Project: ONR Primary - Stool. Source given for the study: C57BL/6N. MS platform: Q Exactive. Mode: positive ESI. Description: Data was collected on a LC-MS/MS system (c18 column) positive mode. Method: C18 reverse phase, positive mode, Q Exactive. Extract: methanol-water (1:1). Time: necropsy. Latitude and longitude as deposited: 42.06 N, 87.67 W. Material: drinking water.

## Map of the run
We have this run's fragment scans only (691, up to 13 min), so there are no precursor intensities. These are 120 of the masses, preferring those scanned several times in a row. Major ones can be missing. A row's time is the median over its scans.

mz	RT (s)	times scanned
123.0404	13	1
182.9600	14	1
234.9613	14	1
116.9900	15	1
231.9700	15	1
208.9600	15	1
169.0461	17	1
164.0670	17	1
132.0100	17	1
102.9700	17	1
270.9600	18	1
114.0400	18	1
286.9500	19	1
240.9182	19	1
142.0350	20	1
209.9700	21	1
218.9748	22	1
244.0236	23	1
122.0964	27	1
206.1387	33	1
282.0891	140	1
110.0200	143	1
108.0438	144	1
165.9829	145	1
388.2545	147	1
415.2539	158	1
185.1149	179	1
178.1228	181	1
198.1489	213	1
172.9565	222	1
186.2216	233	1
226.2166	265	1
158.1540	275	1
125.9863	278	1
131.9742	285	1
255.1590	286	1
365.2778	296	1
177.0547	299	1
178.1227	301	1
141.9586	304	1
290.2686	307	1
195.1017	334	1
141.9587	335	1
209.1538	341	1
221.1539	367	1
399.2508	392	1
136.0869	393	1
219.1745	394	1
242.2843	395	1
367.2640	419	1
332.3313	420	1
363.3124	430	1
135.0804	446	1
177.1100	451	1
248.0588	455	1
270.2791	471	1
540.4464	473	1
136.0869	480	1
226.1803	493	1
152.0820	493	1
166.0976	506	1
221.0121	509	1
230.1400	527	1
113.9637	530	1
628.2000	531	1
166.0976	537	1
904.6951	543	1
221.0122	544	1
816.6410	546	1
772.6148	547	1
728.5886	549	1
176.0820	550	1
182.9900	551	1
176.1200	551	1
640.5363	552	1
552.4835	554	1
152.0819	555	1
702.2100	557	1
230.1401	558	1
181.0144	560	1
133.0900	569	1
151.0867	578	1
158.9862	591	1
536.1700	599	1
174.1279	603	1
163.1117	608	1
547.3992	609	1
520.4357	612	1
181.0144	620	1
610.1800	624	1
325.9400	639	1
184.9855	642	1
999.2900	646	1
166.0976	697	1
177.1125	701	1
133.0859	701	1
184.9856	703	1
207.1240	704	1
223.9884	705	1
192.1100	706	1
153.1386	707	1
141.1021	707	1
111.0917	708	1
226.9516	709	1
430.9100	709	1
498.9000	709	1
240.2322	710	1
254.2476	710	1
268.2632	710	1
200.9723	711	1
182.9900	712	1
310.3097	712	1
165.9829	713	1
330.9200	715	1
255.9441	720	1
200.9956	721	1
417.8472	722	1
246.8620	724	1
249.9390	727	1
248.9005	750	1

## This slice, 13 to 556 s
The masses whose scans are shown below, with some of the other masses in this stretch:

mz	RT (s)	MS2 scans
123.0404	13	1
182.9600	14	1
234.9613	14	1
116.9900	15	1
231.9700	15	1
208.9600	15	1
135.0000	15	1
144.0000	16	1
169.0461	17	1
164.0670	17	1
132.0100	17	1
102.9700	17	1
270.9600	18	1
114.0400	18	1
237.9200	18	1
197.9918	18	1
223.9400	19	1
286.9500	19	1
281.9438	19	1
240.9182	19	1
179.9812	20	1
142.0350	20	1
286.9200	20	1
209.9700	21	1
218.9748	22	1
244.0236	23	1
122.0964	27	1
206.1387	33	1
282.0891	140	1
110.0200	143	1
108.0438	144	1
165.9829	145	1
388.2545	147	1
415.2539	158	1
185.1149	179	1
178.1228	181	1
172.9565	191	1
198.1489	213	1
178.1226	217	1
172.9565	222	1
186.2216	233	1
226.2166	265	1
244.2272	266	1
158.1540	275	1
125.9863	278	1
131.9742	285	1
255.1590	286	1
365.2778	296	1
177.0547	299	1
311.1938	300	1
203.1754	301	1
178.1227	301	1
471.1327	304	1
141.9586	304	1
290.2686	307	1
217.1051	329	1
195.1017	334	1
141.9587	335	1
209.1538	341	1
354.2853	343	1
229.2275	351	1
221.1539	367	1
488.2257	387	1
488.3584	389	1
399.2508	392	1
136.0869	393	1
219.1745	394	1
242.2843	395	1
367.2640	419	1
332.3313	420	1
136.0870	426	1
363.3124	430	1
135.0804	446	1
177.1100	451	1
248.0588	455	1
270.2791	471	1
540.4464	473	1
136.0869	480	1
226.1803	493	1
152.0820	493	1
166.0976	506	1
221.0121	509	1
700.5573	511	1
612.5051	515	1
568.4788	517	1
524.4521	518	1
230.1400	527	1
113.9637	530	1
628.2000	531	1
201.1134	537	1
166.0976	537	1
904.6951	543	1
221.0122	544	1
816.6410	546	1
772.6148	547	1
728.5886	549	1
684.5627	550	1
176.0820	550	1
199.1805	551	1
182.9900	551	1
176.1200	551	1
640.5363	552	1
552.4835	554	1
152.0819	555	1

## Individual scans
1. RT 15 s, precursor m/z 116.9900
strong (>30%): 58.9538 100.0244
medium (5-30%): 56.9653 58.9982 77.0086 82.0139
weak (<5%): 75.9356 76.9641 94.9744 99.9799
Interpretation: Reads as inorganic or metal-containing ion. This scan alone may not settle the call. (p = 0.78)

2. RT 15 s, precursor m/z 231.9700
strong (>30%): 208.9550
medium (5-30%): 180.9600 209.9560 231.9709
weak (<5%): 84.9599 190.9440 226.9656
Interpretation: Reads as inorganic or metal-containing ion. (p = 0.80)

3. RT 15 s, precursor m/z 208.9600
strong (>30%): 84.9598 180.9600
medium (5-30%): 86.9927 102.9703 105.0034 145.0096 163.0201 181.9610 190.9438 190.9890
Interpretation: Reads as inorganic or metal-containing ion. (p = 0.65)

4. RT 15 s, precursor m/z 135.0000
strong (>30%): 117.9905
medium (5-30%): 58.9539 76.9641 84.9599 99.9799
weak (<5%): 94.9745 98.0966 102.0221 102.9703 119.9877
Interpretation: Reads as inorganic or metal-containing ion. (p = 0.80)

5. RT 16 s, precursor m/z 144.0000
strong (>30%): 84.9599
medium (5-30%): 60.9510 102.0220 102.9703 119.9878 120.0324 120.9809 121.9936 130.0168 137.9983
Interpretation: Reads as inorganic or metal-containing ion. This scan alone may not settle the call. (p = 0.77)

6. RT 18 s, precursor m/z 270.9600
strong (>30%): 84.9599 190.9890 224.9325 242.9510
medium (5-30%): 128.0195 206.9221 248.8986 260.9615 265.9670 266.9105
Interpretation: Reads as inorganic or metal-containing ion. (p = 0.80)

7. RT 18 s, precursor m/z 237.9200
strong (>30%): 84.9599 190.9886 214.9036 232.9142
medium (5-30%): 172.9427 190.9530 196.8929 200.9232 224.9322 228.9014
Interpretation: Reads as inorganic or metal-containing ion. (p = 0.80)

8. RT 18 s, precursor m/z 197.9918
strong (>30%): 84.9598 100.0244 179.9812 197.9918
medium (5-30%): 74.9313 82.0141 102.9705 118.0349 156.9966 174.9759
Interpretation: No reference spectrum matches. No confident formula. Neutral losses: H2O to 179.9812, SO3 to 118.0349.

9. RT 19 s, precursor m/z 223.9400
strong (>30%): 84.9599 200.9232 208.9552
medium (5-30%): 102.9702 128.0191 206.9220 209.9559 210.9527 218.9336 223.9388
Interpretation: Reads as inorganic or metal-containing ion. (p = 0.80)

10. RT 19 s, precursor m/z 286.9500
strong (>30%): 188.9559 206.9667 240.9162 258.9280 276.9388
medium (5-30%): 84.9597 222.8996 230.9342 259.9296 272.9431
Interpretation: Reads as inorganic or metal-containing ion. (p = 0.80)

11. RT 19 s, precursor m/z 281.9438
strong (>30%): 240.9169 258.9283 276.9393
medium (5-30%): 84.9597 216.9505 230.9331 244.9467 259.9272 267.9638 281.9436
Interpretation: Reads as inorganic or metal-containing ion. (p = 0.80)

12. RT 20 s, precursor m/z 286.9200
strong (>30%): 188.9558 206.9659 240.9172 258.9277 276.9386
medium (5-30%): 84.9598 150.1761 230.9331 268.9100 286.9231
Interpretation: Reads as inorganic or metal-containing ion. (p = 0.80)

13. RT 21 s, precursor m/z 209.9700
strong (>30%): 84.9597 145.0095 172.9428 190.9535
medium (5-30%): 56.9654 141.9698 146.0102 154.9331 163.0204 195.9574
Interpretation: Reads as inorganic or metal-containing ion. (p = 0.65)

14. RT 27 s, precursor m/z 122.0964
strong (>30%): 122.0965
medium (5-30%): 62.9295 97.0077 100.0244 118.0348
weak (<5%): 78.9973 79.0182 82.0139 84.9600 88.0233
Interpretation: Ion formula C8H12N+; adduct and structure open.

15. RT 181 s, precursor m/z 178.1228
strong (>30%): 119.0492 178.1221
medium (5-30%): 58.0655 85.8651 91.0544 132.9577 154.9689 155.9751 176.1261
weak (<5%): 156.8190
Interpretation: Ion formula C11H16NO+; adduct and structure open. This scan alone may not settle the call. (p = 0.98).
Fragment ions: m/z 58.0655 C3H8N+ loss of C8H8O; m/z 91.0544 C7H7+ loss of C4H9NO; m/z 119.0492 C8H7O+ loss of C3H9N; m/z 178.1221 C11H16NO+ (precursor)
Structure candidates for C11H16NO [M]+, most likely first: trimethyl(phenacyl)azanium, C[N+](C)(C)CC(=O)c1ccccc1, p=20%; (3-formylphenyl)methyl-trimethylazanium, C[N+](C)(C)Cc1cccc(C=O)c1, p=16%; (2-formylphenyl)methyl-trimethylazanium, C[N+](C)(C)Cc1ccccc1C=O, p=15%; (4-formylphenyl)methyl-trimethylazanium, C[N+](C)(C)Cc1ccc(C=O)cc1, p=3%; something else, p=46%

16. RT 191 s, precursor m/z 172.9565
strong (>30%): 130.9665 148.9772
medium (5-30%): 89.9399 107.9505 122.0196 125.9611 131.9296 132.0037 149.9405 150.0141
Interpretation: Reads as inorganic or metal-containing ion. (p = 0.80)

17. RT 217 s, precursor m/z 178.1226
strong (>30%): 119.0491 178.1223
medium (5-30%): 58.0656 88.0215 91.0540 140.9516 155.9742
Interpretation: Ion formula C11H16NO+; adduct and structure open. (p = 1.00).
Fragment ions: m/z 58.0656 C3H8N+ loss of C8H8O; m/z 91.0540 C7H7+ loss of C4H9NO; m/z 119.0491 C8H7O+ loss of C3H9N; m/z 178.1223 C11H16NO+ (precursor)
Structure candidates for C11H16NO [M]+, most likely first: trimethyl(phenacyl)azanium, C[N+](C)(C)CC(=O)c1ccccc1, p=23%; (3-formylphenyl)methyl-trimethylazanium, C[N+](C)(C)Cc1cccc(C=O)c1, p=18%; (2-formylphenyl)methyl-trimethylazanium, C[N+](C)(C)Cc1ccccc1C=O, p=17%; (4-formylphenyl)methyl-trimethylazanium, C[N+](C)(C)Cc1ccc(C=O)cc1, p=4%; something else, p=38%

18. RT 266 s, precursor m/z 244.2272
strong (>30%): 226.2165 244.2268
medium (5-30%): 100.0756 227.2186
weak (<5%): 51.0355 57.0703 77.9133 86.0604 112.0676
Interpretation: Likely formula C14H29NO2 ([M+H]+, ion C14H30NO2+). (p = 0.95).
Fragment ions: m/z 100.0756 C5H10NO+ loss of C9H20O; m/z 226.2165 C14H28NO+ loss of H2O; m/z 244.2268 C14H30NO2+ (precursor)

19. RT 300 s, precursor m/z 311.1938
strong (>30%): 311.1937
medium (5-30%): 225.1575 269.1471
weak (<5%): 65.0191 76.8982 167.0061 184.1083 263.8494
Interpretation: Ion formula C14H28N2NaO4+; adduct and structure open. (p = 0.90).
Fragment ions: m/z 225.1575 C10H22N2NaO2+ loss of C4H6O2; m/z 269.1471 C11H22N2NaO4+ loss of C3H6; m/z 311.1937 C14H28N2NaO4+ (precursor)
Structure candidates for C14H28N2O4 [M+Na]+, most likely first: CC(C)OC(=O)NCCCCCCNC(=O)OC(C)C, p=20%; something else, p=80%

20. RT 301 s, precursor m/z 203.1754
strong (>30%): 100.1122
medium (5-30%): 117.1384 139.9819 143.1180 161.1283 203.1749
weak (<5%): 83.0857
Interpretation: Likely formula C10H22N2O2 ([M+H]+, ion C10H23N2O2+). (p = 0.98). Class: Carboxylic acids and derivatives.
Fragment ions: m/z 100.1122 C6H14N+ loss of C4H9NO2; m/z 117.1384 C6H17N2+ loss of C4H6O2; m/z 143.1180 C7H15N2O+ loss of C3H8O; m/z 161.1283 C7H17N2O2+ loss of C3H6; m/z 203.1749 C10H23N2O2+ (precursor)
Structure candidates for C10H22N2O2 [M+H]+, most likely first: propan-2-yl N-(6-aminohexyl)carbamate, CC(C)OC(=O)NCCCCCCN, p=34%; something else, p=66%

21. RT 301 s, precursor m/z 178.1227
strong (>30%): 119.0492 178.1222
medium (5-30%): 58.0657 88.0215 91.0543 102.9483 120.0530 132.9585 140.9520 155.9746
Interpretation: Ion formula C11H16NO+; adduct and structure open. (p = 1.00).
Fragment ions: m/z 58.0657 C3H8N+ loss of C8H8O; m/z 91.0543 C7H7+ loss of C4H9NO; m/z 119.0492 C8H7O+ loss of C3H9N; m/z 178.1222 C11H16NO+ (precursor)
Structure candidates for C11H16NO [M]+, most likely first: trimethyl(phenacyl)azanium, C[N+](C)(C)CC(=O)c1ccccc1, p=23%; (3-formylphenyl)methyl-trimethylazanium, C[N+](C)(C)Cc1cccc(C=O)c1, p=18%; (2-formylphenyl)methyl-trimethylazanium, C[N+](C)(C)Cc1ccccc1C=O, p=17%; (4-formylphenyl)methyl-trimethylazanium, C[N+](C)(C)Cc1ccc(C=O)cc1, p=4%; something else, p=38%

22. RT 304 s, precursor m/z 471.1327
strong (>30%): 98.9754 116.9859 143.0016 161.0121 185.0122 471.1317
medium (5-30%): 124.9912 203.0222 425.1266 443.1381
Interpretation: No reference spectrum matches. No confident formula. Neutral losses: CO to 443.1381, CH2O2 to 425.1266.

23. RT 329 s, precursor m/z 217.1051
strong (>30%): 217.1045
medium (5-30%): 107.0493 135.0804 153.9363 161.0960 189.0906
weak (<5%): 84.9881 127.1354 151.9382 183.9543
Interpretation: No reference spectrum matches. No confident formula.

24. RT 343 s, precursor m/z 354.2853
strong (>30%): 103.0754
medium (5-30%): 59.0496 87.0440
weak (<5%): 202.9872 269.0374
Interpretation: Likely formula C17H36O6 ([M+NH4]+, ion C17H40NO6+). (p = 0.93).
Fragment ions: m/z 59.0496 C3H7O+; m/z 87.0440 C4H7O2+; m/z 103.0754 C5H11O2+
Structure candidates for C17H36O6 [M+NH4]+, most likely first: CCCCOCCOCCOCOCCOCCOCCCC, p=42%; something else, p=58%

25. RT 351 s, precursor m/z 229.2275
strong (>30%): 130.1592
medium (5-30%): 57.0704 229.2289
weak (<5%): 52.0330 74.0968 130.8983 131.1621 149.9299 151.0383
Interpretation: Likely formula C13H28N2O ([M+H]+, ion C13H29N2O+). (p = 0.97).
Fragment ions: m/z 57.0704 C4H9+ loss of C9H20N2O; m/z 130.1592 C8H20N+ loss of C5H9NO; m/z 229.2289 C13H29N2O+ (precursor)
Structure candidates for C13H28N2O [M+H]+, most likely first: 1,1,3-tributylurea, CCCCNC(=O)N(CCCC)CCCC, p=28%; something else, p=72%

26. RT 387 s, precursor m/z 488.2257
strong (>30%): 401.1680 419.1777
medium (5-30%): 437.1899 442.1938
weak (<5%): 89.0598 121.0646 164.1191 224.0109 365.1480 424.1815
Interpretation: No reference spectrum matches. Candidate ion formulas, none certain: C19H39NO11P+ 0.16.

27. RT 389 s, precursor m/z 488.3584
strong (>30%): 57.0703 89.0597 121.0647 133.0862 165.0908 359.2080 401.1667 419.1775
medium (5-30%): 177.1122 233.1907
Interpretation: Ion formula C26H50NO7+; adduct and structure open. (p = 1.00).
Fragment ions: m/z 57.0703 C4H9+; m/z 121.0647 C8H9O+; m/z 165.0908 C10H13O2+; m/z 233.1907 C16H25O+; m/z 359.2080 C18H31O7+ loss of C8H19N

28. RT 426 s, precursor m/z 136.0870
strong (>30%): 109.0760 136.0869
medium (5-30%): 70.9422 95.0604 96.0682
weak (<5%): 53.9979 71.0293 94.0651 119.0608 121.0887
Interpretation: Ion formula C7H10N3+; adduct and structure open. (p = 1.00).
Fragment ions: m/z 94.0651 C6H8N+ loss of CH2N2; m/z 95.0604 C5H7N2+ loss of C2H3N; m/z 109.0760 C6H9N2+ loss of HCN; m/z 119.0608 C7H7N2+ loss of NH3; m/z 136.0869 C7H10N3+ (precursor)

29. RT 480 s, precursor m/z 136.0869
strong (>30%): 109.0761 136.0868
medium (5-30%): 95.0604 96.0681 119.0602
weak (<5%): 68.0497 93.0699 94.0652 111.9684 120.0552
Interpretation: Ion formula C7H10N3+; adduct and structure open. (p = 1.00).
Fragment ions: m/z 68.0497 C4H6N+ loss of C3H4N2; m/z 94.0652 C6H8N+ loss of CH2N2; m/z 95.0604 C5H7N2+ loss of C2H3N; m/z 109.0761 C6H9N2+ loss of HCN; m/z 119.0602 C7H7N2+ loss of NH3; m/z 120.0552 C6H6N3+ loss of CH4; m/z 136.0868 C7H10N3+ (precursor)

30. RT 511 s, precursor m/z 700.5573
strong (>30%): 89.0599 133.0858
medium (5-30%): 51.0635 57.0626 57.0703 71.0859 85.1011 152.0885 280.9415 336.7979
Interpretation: [M+NH4]+ of C36H74O11; a weak lead is CCCCCCCCCCCCCCCCOCCOCCOCCOCCOCCOCCOCCOCCOCCOCCO or something close to it. (p = 0.57).
Fragment ions: m/z 57.0703 C4H9+; m/z 71.0859 C5H11+; m/z 85.1011 C6H13+; m/z 89.0599 C4H9O2+; m/z 133.0858 C6H13O3+

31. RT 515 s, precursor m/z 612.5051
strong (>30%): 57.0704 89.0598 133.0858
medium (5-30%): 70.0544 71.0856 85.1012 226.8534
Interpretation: [M+NH4]+ of C32H66O9; a weak lead is CCCCCCCCCCCCCCCCOCCOCCOCCOCCOCCOCCOCCOCCO or something close to it. (p = 0.68).
Fragment ions: m/z 57.0704 C4H9+; m/z 71.0856 C5H11+; m/z 85.1012 C6H13+

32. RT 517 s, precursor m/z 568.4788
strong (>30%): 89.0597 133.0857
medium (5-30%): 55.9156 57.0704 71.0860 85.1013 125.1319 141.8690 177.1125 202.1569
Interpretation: [M+NH4]+ of C30H62O8; a weak lead is CCCCCCCCCCCCCCCCOCCOCCOCCOCCOCCOCCOCCO or something close to it. (p = 0.64).
Fragment ions: m/z 57.0704 C4H9+; m/z 71.0860 C5H11+; m/z 85.1013 C6H13+; m/z 125.1319 C9H17+

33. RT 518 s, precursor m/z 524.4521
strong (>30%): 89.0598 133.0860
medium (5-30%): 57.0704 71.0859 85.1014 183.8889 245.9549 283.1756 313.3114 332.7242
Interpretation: [M+NH4]+ of C28H58O7; a weak lead is CCCCCCCCCCCCCCCCOCCOCCOCCOCCOCCOCCO or something close to it. (p = 0.64). Class: Organooxygen compounds.
Fragment ions: m/z 57.0704 C4H9+; m/z 71.0859 C5H11+; m/z 85.1014 C6H13+; m/z 283.1756 C12H27O7+

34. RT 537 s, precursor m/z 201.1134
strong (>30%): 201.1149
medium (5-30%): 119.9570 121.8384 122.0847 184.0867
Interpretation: Ion formula C11H13N4+; adduct and structure open. This scan alone may not settle the call.

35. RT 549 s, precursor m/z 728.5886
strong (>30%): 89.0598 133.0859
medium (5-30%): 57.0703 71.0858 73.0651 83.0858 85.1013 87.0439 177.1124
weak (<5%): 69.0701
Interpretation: [M+NH4]+ of C38H78O11; a weak lead is CCCCCCCCCCCCCCCCCCOCCOCCOCCOCCOCCOCCOCCOCCOCCOCCO or something close to it. (p = 0.69).
Fragment ions: m/z 57.0703 C4H9+; m/z 69.0701 C5H9+; m/z 71.0858 C5H11+; m/z 73.0651 C4H9O+; m/z 83.0858 C6H11+; m/z 85.1013 C6H13+; m/z 87.0439 C4H7O2+

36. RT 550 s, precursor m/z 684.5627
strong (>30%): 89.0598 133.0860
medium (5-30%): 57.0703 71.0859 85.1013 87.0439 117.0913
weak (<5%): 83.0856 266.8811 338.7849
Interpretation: [M+NH4]+ of C36H74O10; a weak lead is CCCCCCCCCCCCCCCCCCOCCOCCOCCOCCOCCOCCOCCOCCOCCO or something close to it. (p = 0.53).
Fragment ions: m/z 57.0703 C4H9+; m/z 71.0859 C5H11+; m/z 83.0856 C6H11+; m/z 85.1013 C6H13+; m/z 87.0439 C4H7O2+; m/z 117.0913 C6H13O2+

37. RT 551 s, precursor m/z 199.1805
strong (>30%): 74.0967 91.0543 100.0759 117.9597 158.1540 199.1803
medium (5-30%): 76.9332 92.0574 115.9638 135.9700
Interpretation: Ion formula C11H23N2O+; adduct and structure open. (p = 0.96).
Fragment ions: m/z 74.0967 C4H12N+ loss of C7H11NO; m/z 91.0543 C7H7+; m/z 100.0759 C5H10NO+ loss of C6H13N; m/z 158.1540 C9H20NO+ loss of C2H3N; m/z 199.1803 C11H23N2O+ (precursor)

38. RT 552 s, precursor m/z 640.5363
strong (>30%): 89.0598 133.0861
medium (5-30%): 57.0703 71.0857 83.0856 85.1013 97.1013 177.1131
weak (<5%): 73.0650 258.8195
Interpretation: [M+NH4]+ of C34H70O9; a weak lead is CCCCCCCCCCCCCCCCCCOCCOCCOCCOCCOCCOCCOCCOCCO or something close to it. (p = 0.62).
Fragment ions: m/z 57.0703 C4H9+; m/z 71.0857 C5H11+; m/z 73.0650 C4H9O+; m/z 83.0856 C6H11+; m/z 85.1013 C6H13+; m/z 97.1013 C7H13+

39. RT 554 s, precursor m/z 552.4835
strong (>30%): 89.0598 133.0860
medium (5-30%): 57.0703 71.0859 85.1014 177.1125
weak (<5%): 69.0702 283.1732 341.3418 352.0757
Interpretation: [M+NH4]+ of C30H62O7; a weak lead is CCCCCCCCCCCCCCCCCCOCCOCCOCCOCCOCCOCCO or something close to it. (p = 0.66).
Fragment ions: m/z 57.0703 C4H9+; m/z 71.0859 C5H11+; m/z 85.1014 C6H13+

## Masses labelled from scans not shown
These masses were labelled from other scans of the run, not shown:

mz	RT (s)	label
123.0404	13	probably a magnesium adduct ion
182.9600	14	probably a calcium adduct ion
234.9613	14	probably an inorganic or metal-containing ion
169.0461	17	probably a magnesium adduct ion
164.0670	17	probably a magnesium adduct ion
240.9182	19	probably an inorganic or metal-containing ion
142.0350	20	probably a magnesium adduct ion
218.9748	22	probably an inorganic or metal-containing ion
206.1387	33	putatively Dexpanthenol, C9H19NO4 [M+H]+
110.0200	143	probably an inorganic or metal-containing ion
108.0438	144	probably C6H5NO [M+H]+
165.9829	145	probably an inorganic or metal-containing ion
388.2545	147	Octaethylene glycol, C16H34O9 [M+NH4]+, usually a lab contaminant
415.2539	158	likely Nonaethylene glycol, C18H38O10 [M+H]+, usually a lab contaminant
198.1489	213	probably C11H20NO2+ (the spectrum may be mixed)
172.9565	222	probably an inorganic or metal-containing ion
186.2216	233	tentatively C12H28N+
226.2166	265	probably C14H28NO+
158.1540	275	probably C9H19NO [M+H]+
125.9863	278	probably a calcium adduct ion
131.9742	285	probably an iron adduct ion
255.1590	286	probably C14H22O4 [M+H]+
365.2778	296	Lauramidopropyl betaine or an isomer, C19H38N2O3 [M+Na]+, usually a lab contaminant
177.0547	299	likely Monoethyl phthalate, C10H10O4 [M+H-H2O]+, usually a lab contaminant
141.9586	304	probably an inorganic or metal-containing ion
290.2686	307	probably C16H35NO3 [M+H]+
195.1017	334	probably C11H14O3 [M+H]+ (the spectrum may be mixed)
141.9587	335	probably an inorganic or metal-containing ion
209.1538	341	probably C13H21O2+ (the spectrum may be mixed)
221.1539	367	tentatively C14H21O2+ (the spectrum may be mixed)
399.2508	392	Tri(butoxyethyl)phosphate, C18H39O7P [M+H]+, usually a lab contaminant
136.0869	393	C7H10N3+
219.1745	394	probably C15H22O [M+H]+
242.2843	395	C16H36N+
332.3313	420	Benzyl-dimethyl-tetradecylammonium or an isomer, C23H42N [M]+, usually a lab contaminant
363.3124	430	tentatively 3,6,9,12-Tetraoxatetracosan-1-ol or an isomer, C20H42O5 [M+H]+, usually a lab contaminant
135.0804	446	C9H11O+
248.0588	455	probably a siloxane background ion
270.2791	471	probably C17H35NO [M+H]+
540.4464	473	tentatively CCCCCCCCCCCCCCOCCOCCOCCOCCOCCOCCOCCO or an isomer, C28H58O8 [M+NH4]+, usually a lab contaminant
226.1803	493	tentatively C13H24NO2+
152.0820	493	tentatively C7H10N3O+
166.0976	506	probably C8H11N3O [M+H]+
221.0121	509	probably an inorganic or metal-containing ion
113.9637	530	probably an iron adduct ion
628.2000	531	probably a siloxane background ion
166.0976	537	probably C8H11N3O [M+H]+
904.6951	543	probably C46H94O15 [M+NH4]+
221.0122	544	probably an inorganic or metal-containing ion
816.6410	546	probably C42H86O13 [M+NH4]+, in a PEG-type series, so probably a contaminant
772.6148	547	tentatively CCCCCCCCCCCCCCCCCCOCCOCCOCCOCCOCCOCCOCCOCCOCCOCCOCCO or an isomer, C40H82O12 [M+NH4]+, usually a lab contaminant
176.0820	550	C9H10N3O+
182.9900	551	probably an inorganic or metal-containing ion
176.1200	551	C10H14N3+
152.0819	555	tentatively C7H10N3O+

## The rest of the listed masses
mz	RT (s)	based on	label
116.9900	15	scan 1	probably an inorganic or metal-containing ion
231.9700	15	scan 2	probably an inorganic or metal-containing ion
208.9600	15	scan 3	probably an inorganic or metal-containing ion
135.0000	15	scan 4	probably an inorganic or metal-containing ion
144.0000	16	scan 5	probably an inorganic or metal-containing ion
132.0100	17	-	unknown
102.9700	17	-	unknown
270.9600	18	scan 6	probably an inorganic or metal-containing ion
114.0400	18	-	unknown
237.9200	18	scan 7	probably an inorganic or metal-containing ion
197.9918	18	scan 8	unknown
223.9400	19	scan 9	probably an inorganic or metal-containing ion
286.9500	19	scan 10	probably an inorganic or metal-containing ion
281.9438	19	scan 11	probably an inorganic or metal-containing ion
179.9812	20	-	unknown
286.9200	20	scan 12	probably an inorganic or metal-containing ion
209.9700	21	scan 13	probably an inorganic or metal-containing ion
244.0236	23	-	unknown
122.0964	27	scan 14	probably C8H12N+
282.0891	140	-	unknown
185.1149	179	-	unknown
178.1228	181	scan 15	probably C11H16NO+
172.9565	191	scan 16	probably an inorganic or metal-containing ion
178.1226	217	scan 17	C11H16NO+
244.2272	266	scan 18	probably C14H29NO2 [M+H]+
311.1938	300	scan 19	C14H28N2NaO4+
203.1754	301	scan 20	probably C10H22N2O2 [M+H]+
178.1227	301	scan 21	C11H16NO+
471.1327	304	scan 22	unknown
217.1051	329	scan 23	unknown
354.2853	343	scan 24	probably C17H36O6 [M+NH4]+
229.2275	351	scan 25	probably C13H28N2O [M+H]+
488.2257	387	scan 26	unknown
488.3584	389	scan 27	C26H50NO7+
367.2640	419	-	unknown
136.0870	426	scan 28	C7H10N3+
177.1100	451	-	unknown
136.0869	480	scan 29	C7H10N3+
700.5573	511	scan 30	tentatively CCCCCCCCCCCCCCCCOCCOCCOCCOCCOCCOCCOCCOCCOCCOCCO or an isomer, C36H74O11 [M+NH4]+, usually a lab contaminant
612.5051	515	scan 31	tentatively CCCCCCCCCCCCCCCCOCCOCCOCCOCCOCCOCCOCCOCCO or an isomer, C32H66O9 [M+NH4]+, usually a lab contaminant
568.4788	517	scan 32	tentatively CCCCCCCCCCCCCCCCOCCOCCOCCOCCOCCOCCOCCO or an isomer, C30H62O8 [M+NH4]+, usually a lab contaminant
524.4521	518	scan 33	tentatively CCCCCCCCCCCCCCCCOCCOCCOCCOCCOCCOCCO or an isomer, C28H58O7 [M+NH4]+, usually a lab contaminant
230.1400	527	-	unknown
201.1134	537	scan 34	probably C11H13N4+
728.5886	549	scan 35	tentatively CCCCCCCCCCCCCCCCCCOCCOCCOCCOCCOCCOCCOCCOCCOCCOCCO or an isomer, C38H78O11 [M+NH4]+, usually a lab contaminant
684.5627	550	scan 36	tentatively CCCCCCCCCCCCCCCCCCOCCOCCOCCOCCOCCOCCOCCOCCOCCO or an isomer, C36H74O10 [M+NH4]+, usually a lab contaminant
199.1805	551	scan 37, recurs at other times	C11H23N2O+ (perhaps background, or a peak's tail)
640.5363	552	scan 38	tentatively CCCCCCCCCCCCCCCCCCOCCOCCOCCOCCOCCOCCOCCOCCO or an isomer, C34H70O9 [M+NH4]+, usually a lab contaminant
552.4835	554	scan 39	tentatively CCCCCCCCCCCCCCCCCCOCCOCCOCCOCCOCCOCCO or an isomer, C30H62O7 [M+NH4]+, usually a lab contaminant